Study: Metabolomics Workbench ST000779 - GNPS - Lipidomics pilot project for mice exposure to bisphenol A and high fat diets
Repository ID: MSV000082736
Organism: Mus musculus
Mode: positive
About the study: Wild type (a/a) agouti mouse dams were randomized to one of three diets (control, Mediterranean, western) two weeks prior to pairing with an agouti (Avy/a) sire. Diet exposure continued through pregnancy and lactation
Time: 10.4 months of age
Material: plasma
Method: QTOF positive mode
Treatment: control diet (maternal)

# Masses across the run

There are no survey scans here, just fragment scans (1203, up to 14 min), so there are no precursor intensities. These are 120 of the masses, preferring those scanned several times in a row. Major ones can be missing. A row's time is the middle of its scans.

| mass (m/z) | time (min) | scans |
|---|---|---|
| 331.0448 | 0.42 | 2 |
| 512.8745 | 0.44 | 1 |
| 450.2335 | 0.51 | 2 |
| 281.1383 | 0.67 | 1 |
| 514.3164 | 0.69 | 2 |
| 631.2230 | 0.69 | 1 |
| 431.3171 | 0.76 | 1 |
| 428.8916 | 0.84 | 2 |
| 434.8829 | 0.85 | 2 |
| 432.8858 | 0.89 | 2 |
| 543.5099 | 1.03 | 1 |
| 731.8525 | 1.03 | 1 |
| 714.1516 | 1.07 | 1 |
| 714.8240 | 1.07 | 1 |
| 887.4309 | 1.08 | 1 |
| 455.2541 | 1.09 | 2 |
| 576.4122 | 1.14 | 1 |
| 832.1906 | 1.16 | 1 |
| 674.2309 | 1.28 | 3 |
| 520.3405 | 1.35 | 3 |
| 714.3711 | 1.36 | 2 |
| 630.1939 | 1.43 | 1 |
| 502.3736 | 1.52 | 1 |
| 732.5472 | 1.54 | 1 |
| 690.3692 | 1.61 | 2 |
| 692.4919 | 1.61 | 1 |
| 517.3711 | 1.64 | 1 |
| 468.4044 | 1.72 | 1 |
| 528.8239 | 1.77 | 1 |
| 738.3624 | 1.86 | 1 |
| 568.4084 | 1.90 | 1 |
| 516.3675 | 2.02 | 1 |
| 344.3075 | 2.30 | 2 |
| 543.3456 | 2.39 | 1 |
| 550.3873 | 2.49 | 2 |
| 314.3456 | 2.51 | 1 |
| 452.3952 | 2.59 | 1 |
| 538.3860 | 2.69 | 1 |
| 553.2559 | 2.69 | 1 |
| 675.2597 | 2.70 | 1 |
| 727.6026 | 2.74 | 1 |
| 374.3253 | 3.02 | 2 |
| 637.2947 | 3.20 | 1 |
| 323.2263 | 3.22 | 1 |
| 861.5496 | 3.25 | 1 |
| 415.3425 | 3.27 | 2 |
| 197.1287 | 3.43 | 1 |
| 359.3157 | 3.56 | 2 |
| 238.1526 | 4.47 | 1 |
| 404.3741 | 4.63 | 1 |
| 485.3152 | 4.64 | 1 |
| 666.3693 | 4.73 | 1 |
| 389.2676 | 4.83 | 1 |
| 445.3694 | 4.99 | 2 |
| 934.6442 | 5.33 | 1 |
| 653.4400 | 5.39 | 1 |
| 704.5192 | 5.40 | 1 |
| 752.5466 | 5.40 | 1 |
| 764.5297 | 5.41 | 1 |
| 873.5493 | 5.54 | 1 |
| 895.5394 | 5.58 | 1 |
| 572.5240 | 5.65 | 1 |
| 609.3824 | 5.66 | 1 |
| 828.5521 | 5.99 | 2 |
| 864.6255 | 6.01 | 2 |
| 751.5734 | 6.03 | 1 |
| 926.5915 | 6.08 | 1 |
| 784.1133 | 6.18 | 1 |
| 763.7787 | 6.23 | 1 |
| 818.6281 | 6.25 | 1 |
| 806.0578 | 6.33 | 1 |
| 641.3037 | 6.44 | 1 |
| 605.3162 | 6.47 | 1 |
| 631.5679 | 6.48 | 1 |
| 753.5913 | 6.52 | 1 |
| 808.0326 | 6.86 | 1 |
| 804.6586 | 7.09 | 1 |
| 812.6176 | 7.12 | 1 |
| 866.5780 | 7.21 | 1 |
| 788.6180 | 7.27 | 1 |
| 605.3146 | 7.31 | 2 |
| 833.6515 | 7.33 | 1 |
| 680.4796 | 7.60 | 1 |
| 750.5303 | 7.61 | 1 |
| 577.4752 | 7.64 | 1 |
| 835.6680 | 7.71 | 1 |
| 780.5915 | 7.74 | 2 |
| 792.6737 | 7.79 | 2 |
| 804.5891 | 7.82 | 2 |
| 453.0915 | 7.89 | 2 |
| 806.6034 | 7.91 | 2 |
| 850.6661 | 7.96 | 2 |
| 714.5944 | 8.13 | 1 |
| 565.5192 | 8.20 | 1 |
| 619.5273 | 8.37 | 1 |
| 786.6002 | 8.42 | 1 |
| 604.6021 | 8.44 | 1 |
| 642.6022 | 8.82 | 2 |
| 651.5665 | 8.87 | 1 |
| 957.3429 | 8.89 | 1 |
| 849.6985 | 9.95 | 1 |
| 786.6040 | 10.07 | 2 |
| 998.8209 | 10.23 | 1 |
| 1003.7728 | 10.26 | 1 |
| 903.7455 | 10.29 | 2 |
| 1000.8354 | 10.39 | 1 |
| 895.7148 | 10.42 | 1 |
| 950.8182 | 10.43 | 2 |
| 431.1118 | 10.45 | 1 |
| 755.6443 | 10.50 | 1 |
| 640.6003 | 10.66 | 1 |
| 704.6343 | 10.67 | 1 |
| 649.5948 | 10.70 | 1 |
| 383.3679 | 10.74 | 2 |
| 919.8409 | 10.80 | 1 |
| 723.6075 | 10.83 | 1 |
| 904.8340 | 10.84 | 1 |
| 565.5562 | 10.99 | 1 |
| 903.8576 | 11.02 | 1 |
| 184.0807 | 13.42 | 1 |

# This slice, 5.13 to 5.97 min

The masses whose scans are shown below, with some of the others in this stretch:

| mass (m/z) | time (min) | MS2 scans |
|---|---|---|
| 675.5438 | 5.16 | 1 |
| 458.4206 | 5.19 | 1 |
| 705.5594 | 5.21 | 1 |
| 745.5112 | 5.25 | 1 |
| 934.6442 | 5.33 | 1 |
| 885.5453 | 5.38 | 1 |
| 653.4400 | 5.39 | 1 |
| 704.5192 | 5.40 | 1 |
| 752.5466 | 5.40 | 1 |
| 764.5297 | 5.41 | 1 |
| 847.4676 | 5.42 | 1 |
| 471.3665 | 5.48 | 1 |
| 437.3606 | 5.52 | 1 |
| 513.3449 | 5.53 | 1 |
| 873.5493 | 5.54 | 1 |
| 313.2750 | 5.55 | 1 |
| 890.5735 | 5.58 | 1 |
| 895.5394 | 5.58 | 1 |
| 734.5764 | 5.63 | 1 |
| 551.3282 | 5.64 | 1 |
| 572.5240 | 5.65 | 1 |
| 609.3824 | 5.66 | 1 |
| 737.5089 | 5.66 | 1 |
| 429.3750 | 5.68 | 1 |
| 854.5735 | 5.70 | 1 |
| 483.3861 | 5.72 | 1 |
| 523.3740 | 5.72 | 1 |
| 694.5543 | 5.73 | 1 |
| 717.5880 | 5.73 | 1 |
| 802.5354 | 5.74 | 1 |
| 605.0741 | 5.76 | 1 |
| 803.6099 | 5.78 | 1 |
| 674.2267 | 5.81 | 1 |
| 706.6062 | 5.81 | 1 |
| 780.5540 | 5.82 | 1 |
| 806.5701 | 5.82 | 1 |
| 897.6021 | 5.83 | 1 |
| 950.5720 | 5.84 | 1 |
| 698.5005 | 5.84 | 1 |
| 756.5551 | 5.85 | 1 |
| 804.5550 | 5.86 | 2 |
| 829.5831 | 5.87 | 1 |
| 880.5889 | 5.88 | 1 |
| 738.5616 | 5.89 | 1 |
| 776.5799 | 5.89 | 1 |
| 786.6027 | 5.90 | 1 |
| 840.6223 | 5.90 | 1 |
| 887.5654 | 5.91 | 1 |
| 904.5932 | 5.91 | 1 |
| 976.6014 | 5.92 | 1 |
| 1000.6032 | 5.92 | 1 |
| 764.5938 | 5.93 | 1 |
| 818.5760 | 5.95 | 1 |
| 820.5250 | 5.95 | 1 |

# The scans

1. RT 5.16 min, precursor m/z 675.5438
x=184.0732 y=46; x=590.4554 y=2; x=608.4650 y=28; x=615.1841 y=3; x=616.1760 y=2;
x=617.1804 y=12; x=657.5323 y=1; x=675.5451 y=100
[M+H]+ of SM 32:1;O2, C37H75N2O6P (rule-based lipid annotation).
Fragment ions:
m/z 184.0732 C5H15NO4P+
m/z 590.4554 C32H65NO6P+ (C5H11N lost)
m/z 675.5451 precursor

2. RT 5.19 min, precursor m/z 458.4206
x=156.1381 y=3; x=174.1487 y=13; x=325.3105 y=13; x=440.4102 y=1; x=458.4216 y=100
Likely formula C27H55NO4 ([M+H]+, ion C27H56NO4+).
Fragment ions:
m/z 156.1381 C9H18NO+
m/z 174.1487 C9H20NO2+
m/z 325.3105 C21H41O2+
m/z 440.4102 C27H54NO3+ (H2O lost)
m/z 458.4216 precursor
Possible structures for C27H55NO4 [M+H]+ (probability):
CCCCCCCCCCCCCCCCCC(=O)OC(C)CN(CC(C)O)CC(C)O (in silico) (0.10)
something else (0.90)

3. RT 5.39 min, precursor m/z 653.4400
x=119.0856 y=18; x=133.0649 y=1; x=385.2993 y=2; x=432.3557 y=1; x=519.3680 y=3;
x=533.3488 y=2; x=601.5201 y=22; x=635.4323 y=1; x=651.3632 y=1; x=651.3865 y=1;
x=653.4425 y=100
Tentative composition C40H61O7+. Another ion of the same compound would help confirm this.

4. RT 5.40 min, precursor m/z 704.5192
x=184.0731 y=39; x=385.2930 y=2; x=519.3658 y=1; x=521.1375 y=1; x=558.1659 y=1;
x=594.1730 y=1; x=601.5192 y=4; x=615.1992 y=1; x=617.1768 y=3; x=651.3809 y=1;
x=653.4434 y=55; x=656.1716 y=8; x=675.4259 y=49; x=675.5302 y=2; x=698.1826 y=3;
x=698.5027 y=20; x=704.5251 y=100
[M+H]+ of PC 30:1, C38H74NO8P (rule-based lipid annotation).
Fragment ions:
m/z 184.0731 C5H15NO4P+
m/z 704.5251 precursor

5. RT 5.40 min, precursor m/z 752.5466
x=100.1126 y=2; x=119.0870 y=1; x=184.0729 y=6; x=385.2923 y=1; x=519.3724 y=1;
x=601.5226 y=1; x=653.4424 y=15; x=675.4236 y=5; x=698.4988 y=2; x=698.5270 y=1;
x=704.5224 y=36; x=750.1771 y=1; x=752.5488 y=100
Low-mass fragments fit 100.1126 C6H14N+. Candidate ion formulas, none certain: C39H79NO10P+ 0.27.

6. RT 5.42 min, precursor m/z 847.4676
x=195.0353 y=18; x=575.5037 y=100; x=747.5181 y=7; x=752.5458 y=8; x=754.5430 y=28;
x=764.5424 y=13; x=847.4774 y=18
Tentative composition C48H73KO8P+. Another ion of the same compound would help confirm this.
Fragment ions:
m/z 575.5037 C37H67O4+
m/z 847.4774 precursor

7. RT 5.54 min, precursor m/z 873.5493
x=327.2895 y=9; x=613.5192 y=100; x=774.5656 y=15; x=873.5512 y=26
[M+H]+ of PI 37:4, C46H81O13P.
Fragment ions:
m/z 327.2895 C20H39O3+
m/z 613.5192 C40H69O4+
m/z 774.5656 C46H78O9+•
m/z 873.5512 precursor

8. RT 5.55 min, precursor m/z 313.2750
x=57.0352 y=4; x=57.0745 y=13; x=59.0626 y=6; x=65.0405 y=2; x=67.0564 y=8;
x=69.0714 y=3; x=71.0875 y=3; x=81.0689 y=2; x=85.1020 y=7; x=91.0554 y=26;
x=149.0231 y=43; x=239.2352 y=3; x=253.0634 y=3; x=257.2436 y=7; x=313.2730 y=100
Low-mass fragments fit 91.0554 C7H7+, 85.1020 C6H13+.

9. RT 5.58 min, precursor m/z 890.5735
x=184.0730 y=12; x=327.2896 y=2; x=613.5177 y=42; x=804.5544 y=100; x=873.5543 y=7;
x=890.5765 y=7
Appears at about the same time as scan 7, and the two masses fit one molecule, C46H81O13P, as [M+H]+ there and [M+NH4]+ here. So this ion is probably C46H85NO13P+.

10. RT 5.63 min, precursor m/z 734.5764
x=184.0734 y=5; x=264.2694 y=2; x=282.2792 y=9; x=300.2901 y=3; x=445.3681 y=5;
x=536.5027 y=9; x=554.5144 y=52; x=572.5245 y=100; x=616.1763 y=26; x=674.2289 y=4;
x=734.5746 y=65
Likely formula C40H79NO10 ([M+H]+, ion C40H80NO10+).
Fragment ions:
m/z 282.2792 C18H36NO+
m/z 536.5027 C34H66NO3+
m/z 554.5144 C34H68NO4+
m/z 572.5245 C34H70NO5+
m/z 734.5746 precursor

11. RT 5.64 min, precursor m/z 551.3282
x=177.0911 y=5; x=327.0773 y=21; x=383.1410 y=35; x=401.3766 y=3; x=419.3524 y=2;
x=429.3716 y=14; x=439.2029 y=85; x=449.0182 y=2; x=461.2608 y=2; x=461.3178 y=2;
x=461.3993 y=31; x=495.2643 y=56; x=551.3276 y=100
Tentatively bis(2,4-ditert-butylphenyl) phenyl phosphate, CC(C)(C)c1ccc(OP(=O)(Oc2ccccc2)Oc2ccc(C(C)(C)C)cc2C(C)(C)C)c(C(C)(C)C)c1 (C34H47O4P, [M+H]+).
Fragment ions:
m/z 327.0773 C18H16O4P+
m/z 383.1410 C22H24O4P+
m/z 439.2029 C26H32O4P+
m/z 551.3276 precursor
Possible structures for C34H47O4P [M+H]+ (probability):
bis(2,4-ditert-butylphenyl) phenyl phosphate, CC(C)(C)c1ccc(OP(=O)(Oc2ccccc2)Oc2ccc(C(C)(C)C)cc2C(C)(C)C)c(C(C)(C)C)c1 (0.52)
something else (0.48)

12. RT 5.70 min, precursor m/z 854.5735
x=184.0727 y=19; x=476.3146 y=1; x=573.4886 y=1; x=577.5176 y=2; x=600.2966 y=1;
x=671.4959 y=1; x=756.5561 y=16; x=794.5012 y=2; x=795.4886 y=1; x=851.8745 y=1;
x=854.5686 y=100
phosphatidylcholine; PC 42:10; C50H80NO8P; [M+H]+.
Fragment ions:
m/z 577.5176 C37H69O4+
m/z 854.5686 precursor

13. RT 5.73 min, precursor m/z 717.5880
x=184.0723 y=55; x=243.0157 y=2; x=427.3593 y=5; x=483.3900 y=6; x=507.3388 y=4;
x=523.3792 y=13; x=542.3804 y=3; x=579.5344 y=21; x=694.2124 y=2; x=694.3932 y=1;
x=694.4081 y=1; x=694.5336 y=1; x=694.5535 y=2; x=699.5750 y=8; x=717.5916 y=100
Fragments are those of a sphingomyelin. Mass fits SM 35:1;O2, C40H81N2O6P, as [M+H]+. Only the total of carbons and double bonds is known.

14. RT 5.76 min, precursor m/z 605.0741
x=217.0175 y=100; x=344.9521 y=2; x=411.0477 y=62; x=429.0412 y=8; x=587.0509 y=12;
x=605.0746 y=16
Candidate ion formulas, none certain: C21H21N2O19+ 0.09.

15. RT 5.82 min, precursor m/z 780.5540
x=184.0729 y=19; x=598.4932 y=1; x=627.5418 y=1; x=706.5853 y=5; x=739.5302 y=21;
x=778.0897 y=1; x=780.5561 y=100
Fragments are those of a phosphatidylcholine. Mass fits PC 36:5, C44H78NO8P, as [M+H]+.
Fragment ions:
m/z 184.0729 C5H15NO4P+
m/z 739.5302 C42H76O8P+ (C2H3N lost)
m/z 780.5561 precursor

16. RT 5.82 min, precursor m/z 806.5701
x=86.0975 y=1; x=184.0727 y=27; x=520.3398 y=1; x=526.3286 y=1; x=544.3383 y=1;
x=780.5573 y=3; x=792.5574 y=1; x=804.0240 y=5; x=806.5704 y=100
phosphatidylcholine; PC 38:6; C46H80NO8P; [M+H]+.
Fragment ions:
m/z 184.0727 C5H15NO4P+
m/z 520.3398 C26H51NO7P+
m/z 780.5573 C44H79NO8P+ (C2H2 lost)
m/z 806.5704 precursor

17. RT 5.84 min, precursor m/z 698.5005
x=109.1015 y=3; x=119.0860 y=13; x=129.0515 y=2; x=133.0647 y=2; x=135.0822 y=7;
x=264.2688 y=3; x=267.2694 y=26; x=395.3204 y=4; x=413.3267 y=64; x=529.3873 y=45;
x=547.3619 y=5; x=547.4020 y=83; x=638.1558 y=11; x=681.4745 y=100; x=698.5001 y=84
Tentative composition C42H68NO7+.
Fragment ions:
m/z 119.0860 C9H11+
m/z 267.2694 C18H35O+
m/z 413.3267 C24H45O5+
m/z 529.3873 C33H53O5+
m/z 547.3619 C32H51O7+
m/z 547.4020 C33H55O6+
m/z 681.4745 C42H65O7+ (NH3 lost)
m/z 698.5001 precursor

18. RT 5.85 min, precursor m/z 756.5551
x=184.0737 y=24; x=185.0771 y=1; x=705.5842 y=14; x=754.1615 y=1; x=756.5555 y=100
Likely formula C42H78NO8P ([M+H]+, ion C42H79NO8P+).
Fragment ions:
m/z 184.0737 C5H15NO4P+
m/z 756.5555 precursor

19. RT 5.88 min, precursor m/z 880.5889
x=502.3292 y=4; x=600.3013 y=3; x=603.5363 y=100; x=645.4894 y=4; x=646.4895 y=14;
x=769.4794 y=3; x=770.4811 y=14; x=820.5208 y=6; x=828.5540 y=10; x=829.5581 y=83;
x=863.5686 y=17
A weak lead: PC 44:11, C52H82NO8P, [M+H]+. A better scan would help confirm this.
Fragment ions:
m/z 502.3292 C26H49NO6P+
m/z 603.5363 C39H71O4+
m/z 770.4811 C44H69NO8P+
m/z 828.5540 C48H79NO8P+ (C4H4 lost)

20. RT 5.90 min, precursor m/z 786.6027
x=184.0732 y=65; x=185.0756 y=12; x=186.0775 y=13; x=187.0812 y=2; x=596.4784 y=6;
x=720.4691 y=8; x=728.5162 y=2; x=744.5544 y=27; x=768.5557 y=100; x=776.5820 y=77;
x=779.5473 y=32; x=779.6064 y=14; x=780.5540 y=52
phosphatidylcholine; PC 36:2; C44H84NO8P; [M+H]+.
Fragment ions:
m/z 184.0732 C5H15NO4P+
m/z 744.5544 C41H79NO8P+ (C3H6 lost)

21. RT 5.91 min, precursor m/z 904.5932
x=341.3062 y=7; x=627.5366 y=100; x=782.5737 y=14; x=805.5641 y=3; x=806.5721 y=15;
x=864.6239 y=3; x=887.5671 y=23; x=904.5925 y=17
phosphatidylinositol; PI 38:4; C47H83O13P; [M+NH4]+.
Fragment ions:
m/z 341.3062 C21H41O3+
m/z 627.5366 C41H71O4+
m/z 782.5737 C44H81NO8P+
m/z 806.5721 C46H81NO8P+
m/z 887.5671 C47H84O13P+ (NH3 lost)
m/z 904.5925 precursor

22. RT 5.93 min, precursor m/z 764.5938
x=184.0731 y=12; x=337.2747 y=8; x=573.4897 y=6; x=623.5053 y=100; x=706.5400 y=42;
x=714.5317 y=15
Tentative composition C45H83NO6P+. Another ion of the same compound would help confirm this.
Fragment ions:
m/z 184.0731 C5H15NO4P+
m/z 337.2747 C21H37O3+
m/z 623.5053 C37H70NO4P+•

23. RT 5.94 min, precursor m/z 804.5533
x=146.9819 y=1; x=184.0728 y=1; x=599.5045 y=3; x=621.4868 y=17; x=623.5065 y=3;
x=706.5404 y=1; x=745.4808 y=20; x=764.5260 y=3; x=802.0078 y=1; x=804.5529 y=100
Likely formula C44H80NO8P ([M+Na]+, ion C44H80NNaO8P+).
Fragment ions:
m/z 146.9819 C2H5NaO4P+
m/z 623.5065 C41H67O4+
m/z 745.4808 C41H71NaO8P+ (C3H9N lost)
m/z 804.5529 precursor

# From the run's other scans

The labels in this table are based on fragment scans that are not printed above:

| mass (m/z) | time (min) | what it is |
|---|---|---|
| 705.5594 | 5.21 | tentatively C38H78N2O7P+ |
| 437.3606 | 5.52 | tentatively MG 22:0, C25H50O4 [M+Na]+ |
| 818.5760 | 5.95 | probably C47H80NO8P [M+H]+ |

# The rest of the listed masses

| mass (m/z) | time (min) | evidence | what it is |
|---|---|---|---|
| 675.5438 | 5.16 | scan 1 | SM 32:1;O2, C37H75N2O6P [M+H]+ |
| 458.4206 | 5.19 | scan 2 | probably C27H55NO4 [M+H]+ |
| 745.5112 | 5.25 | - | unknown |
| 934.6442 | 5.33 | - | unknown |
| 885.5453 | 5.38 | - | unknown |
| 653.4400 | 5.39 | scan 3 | tentatively C40H61O7+ |
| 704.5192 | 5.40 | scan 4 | PC 30:1, C38H74NO8P [M+H]+ |
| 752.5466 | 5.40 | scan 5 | unknown |
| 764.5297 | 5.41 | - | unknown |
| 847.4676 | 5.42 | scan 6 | tentatively C48H73KO8P+ |
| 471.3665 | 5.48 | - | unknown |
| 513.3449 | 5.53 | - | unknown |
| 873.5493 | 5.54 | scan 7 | PI 37:4, C46H81O13P [M+H]+ |
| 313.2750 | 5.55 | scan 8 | unknown |
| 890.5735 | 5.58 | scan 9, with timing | probably [M+NH4]+ of the molecule that gives 873.5493 (PI 37:4) |
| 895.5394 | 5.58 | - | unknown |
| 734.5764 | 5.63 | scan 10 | probably C40H79NO10 [M+H]+ |
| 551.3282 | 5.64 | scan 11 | tentatively bis(2,4-ditert-butylphenyl) phenyl phosphate, C34H47O4P [M+H]+, usually a lab contaminant |
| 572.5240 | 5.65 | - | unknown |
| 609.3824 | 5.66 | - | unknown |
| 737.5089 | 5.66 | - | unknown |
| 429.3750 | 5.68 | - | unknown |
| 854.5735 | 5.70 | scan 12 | PC 42:10, C50H80NO8P [M+H]+ |
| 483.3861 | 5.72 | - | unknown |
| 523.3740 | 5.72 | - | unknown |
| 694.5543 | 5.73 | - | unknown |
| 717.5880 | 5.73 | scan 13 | SM 35:1;O2, C40H81N2O6P [M+H]+ |
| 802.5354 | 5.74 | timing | probably [M+Na]+ of the molecule that gives 780.5540 (PC 36:5) |
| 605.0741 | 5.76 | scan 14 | unknown |
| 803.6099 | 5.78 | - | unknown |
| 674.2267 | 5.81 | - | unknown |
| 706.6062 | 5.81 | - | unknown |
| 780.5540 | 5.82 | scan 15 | PC 36:5, C44H78NO8P [M+H]+ |
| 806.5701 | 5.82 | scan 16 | PC 38:6, C46H80NO8P [M+H]+ |
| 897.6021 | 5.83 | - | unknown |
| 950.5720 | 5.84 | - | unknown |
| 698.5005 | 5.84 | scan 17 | tentatively C42H68NO7+ |
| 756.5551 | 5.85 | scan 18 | probably C42H78NO8P [M+H]+ |
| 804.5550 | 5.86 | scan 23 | probably C44H80NO8P [M+Na]+ |
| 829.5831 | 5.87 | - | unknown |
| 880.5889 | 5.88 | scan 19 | tentatively PC 44:11, C52H82NO8P [M+H]+ |
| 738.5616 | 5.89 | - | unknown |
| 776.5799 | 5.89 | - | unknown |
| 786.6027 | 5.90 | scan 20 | PC 36:2, C44H84NO8P [M+H]+ |
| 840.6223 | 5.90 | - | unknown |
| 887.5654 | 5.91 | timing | probably [M+H]+ of the molecule that gives 904.5932 (PI 38:4) |
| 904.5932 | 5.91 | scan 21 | PI 38:4, C47H83O13P [M+NH4]+ |
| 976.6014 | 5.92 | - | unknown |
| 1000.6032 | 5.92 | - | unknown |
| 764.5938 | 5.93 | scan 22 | tentatively C45H83NO6P+ |
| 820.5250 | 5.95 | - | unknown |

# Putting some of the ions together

- At 5.54 min, 2 masses probably come from one molecule, PI 37:4 (C46H81O13P): 873.5493 [M+H]+ and 890.5735 [M+NH4]+.
- At 5.82 min, 2 masses probably come from one molecule, PC 36:5 (C44H78NO8P): 780.5540 [M+H]+ and 802.5354 [M+Na]+.
- At 5.91 min, 2 masses probably come from one molecule, PI 38:4 (C47H83O13P): 904.5932 [M+NH4]+ and 887.5654 [M+H]+.